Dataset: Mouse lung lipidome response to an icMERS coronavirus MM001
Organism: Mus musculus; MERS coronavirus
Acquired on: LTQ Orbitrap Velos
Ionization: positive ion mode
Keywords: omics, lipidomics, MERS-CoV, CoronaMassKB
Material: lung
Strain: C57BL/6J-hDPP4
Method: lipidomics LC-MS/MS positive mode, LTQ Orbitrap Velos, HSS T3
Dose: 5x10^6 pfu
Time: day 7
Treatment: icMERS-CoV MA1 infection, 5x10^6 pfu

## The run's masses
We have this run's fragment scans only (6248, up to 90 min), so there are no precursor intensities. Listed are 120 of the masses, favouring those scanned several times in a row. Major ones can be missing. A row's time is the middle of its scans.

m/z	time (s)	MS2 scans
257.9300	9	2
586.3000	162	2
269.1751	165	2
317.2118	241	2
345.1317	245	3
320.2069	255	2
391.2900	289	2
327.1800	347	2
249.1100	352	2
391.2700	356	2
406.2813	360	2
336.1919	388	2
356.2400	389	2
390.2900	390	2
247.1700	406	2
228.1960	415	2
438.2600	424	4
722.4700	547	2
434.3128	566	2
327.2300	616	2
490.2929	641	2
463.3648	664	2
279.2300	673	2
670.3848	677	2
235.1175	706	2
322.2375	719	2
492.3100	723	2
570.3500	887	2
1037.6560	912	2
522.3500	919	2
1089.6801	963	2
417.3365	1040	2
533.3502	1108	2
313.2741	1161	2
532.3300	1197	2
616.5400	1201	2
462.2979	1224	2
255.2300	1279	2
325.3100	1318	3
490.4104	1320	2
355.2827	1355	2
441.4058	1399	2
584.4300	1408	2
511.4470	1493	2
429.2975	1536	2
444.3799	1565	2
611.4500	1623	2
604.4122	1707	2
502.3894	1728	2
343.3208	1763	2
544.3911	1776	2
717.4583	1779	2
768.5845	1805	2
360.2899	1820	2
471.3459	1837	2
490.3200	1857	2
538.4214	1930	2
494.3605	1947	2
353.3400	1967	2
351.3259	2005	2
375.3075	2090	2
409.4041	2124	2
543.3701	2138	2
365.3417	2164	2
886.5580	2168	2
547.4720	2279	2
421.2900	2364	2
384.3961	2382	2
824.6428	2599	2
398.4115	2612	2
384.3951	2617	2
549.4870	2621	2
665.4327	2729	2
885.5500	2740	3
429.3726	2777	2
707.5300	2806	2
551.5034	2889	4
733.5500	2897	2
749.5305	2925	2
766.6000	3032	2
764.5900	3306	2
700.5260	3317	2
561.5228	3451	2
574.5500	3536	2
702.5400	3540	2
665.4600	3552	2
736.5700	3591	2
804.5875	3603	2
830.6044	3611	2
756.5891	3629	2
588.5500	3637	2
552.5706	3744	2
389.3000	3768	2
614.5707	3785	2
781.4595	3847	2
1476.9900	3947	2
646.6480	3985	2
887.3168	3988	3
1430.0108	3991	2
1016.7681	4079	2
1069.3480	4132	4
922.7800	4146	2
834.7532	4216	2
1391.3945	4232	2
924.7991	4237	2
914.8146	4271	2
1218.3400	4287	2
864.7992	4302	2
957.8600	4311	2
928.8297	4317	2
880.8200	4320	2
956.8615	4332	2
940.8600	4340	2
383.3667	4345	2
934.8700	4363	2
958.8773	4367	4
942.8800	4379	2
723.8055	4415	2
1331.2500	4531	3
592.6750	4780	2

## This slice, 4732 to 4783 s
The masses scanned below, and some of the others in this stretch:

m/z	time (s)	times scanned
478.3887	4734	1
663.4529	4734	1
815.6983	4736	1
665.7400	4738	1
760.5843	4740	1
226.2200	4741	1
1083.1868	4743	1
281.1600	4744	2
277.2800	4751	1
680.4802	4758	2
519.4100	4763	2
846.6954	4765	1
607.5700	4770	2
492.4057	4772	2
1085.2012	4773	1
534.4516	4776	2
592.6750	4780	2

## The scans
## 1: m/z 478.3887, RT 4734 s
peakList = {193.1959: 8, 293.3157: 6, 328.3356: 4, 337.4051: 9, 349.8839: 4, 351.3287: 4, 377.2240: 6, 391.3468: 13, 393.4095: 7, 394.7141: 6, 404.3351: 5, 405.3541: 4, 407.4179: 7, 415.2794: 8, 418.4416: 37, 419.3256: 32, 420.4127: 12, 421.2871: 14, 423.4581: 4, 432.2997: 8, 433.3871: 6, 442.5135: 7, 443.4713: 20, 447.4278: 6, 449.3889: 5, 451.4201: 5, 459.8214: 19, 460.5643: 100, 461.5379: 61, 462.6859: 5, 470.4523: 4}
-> Best ion formula, uncertain: C29H52NO4+. Some main peaks are unassigned, so the spectrum may be mixed.

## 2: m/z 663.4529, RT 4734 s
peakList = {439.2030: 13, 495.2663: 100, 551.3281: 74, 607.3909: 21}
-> [M+H]+ of C42H63O4P, probably Tris(2,4-di-tert-butylphenyl)phosphate, CC(C)(C)c1ccc(OP(=O)(Oc2ccc(C(C)(C)C)cc2C(C)(C)C)Oc2ccc(C(C)(C)C)cc2C(C)(C)C)c(C(C)(C)C)c1. Estimated probability 0.80. Likely class: Organic phosphoric acids and derivatives.
Annotated peaks:
607.3909: C38H56O4P+ (loss of C4H8)
551.3281: C34H48O4P+
495.2663: C30H40O4P+
439.2030: C26H32O4P+
Chance of each structure for C42H63O4P [M+H]+:
Tris(2,4-di-tert-butylphenyl)phosphate, CC(C)(C)c1ccc(OP(=O)(Oc2ccc(C(C)(C)C)cc2C(C)(C)C)Oc2ccc(C(C)(C)C)cc2C(C)(C)C)c(C(C)(C)C)c1 (0.80)
tris(3,5-ditert-butylphenyl) phosphate, CC(C)(C)c1cc(OP(=O)(Oc2cc(C(C)(C)C)cc(C(C)(C)C)c2)Oc2cc(C(C)(C)C)cc(C(C)(C)C)c2)cc(C(C)(C)C)c1 (0.04)
not listed (0.16)

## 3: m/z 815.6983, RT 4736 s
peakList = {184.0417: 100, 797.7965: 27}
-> Best ion formula, uncertain: C47H96N2O6P+. A better scan would help confirm this. Some main peaks are unassigned, so the spectrum may be mixed.

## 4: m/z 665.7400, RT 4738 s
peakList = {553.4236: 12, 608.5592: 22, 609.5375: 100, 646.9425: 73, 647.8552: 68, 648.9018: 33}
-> Likely inorganic or metal-containing ion. Estimated probability 0.80.

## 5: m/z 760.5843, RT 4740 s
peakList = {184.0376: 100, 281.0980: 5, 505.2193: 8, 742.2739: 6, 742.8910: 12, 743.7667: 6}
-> Composition C42H83NO8P+; not identified further. Estimated probability 0.95. Likely class: Glycerophospholipids.
Annotated peaks:
184.0376: C4H11NO5P+

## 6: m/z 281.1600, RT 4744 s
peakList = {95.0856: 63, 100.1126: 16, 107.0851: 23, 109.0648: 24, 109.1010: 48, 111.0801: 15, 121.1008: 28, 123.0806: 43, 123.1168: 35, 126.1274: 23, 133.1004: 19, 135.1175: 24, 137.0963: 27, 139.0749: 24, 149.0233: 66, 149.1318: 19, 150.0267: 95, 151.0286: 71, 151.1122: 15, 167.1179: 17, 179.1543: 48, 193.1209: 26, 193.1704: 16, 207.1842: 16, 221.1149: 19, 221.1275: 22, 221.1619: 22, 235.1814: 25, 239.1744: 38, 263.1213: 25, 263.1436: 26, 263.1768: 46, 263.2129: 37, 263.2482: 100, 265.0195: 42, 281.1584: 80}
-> Fragments with one fitting formula: 126.1274 C8H16N+, 121.1008 C9H13+, 107.0851 C8H11+, 100.1126 C6H14N+. No formula scored well. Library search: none.

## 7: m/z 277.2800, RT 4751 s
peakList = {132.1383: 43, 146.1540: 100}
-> No formula scored well. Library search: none.

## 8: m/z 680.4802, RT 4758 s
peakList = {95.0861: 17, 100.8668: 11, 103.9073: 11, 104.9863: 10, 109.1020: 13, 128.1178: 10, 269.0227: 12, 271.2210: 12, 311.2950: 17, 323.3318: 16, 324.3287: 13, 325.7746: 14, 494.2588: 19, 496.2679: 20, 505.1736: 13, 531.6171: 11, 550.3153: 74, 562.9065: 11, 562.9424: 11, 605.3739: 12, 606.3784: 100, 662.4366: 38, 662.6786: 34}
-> Best ion formula, uncertain: C42H67NO4P+. This ion alone may not settle the call.

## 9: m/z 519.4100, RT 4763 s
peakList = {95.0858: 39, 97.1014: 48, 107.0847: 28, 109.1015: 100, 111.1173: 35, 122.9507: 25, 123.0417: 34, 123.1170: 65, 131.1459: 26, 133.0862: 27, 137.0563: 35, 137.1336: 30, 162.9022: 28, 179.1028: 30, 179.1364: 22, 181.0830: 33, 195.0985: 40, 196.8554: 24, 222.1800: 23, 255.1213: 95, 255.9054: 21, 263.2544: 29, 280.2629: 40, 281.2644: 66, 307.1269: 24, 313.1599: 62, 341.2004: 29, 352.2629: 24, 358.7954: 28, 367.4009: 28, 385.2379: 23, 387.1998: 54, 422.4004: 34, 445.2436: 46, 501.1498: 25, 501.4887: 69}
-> Fragments with one fitting formula: 137.1336 C10H17+, 123.1170 C9H15+, 111.1173 C8H15+, 109.1015 C8H13+, 97.1014 C7H13+, 95.0858 C7H11+. No formula scored well. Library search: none.

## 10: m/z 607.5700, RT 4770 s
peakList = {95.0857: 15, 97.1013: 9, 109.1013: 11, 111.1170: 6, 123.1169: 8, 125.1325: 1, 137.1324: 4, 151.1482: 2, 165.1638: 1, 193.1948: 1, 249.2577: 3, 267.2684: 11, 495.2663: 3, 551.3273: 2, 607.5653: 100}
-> Composition C39H75O4+; not identified further. Estimated probability 1.00. Likely class: Glycerolipids.
Annotated peaks:
607.5653: C39H75O4+ (precursor)
267.2684: C18H35O+
249.2577: C18H33+
193.1948: C14H25+
165.1638: C12H21+
151.1482: C11H19+
137.1324: C10H17+
125.1325: C9H17+
123.1169: C9H15+
111.1170: C8H15+
109.1013: C8H13+
97.1013: C7H13+
95.0857: C7H11+

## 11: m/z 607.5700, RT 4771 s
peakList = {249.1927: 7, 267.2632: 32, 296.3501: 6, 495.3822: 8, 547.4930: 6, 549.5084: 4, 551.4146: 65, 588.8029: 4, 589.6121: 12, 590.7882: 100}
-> Composition C39H75O4+; not identified further. A better scan would help confirm this.

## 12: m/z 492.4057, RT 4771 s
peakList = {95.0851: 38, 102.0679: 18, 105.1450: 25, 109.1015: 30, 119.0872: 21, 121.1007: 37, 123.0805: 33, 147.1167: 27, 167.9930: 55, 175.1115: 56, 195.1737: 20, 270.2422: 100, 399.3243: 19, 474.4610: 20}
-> Fragments with one fitting formula: 147.1167 C11H15+, 121.1007 C9H13+, 109.1015 C8H13+, 95.0851 C7H11+. No formula scored well. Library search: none.

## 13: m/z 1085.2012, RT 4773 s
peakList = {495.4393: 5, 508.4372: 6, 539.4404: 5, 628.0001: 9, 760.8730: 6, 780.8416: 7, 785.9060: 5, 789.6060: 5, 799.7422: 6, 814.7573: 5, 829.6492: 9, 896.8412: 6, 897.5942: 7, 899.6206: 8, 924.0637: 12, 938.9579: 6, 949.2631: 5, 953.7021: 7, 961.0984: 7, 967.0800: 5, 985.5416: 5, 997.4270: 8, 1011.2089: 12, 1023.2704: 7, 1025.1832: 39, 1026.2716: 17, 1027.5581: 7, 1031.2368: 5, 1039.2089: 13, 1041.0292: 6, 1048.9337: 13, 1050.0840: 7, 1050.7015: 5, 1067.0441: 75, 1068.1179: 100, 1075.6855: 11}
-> Precursor loses C2H4O2 to 1025.1832, C2H2O3 to 1011.2089. No formula scored well. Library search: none.

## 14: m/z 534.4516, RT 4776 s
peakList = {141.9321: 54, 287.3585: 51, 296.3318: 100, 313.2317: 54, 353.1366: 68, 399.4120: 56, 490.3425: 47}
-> Best ion formula, uncertain: C33H60NO4+.

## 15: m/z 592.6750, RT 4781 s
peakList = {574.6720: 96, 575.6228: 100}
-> Best ion formula, uncertain: C41H86N+.

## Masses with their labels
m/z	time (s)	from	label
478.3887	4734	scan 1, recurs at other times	tentatively C29H52NO4+ (the spectrum may be mixed) (perhaps background, or a peak's tail)
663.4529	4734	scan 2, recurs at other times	likely Tris(2,4-di-tert-butylphenyl)phosphate, C42H63O4P [M+H]+, usually a lab contaminant (perhaps background, or a peak's tail)
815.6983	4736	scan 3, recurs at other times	tentatively C47H96N2O6P+ (the spectrum may be mixed) (perhaps background, or a peak's tail)
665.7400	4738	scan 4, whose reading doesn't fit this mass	unassigned
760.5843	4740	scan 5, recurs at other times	C42H83NO8P+ (perhaps background, or a peak's tail)
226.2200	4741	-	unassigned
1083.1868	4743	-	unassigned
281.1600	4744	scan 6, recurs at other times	unassigned (perhaps background, or a peak's tail)
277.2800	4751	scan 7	unassigned
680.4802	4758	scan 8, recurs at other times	tentatively C42H67NO4P+ (perhaps background, or a peak's tail)
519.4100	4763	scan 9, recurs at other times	unassigned (perhaps background, or a peak's tail)
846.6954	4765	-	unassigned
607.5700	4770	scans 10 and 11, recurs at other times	C39H75O4+ (perhaps background, or a peak's tail)
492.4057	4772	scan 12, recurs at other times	unassigned (perhaps background, or a peak's tail)
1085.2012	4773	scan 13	unassigned
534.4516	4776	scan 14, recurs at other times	tentatively C33H60NO4+ (perhaps background, or a peak's tail)
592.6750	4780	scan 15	tentatively C41H86N+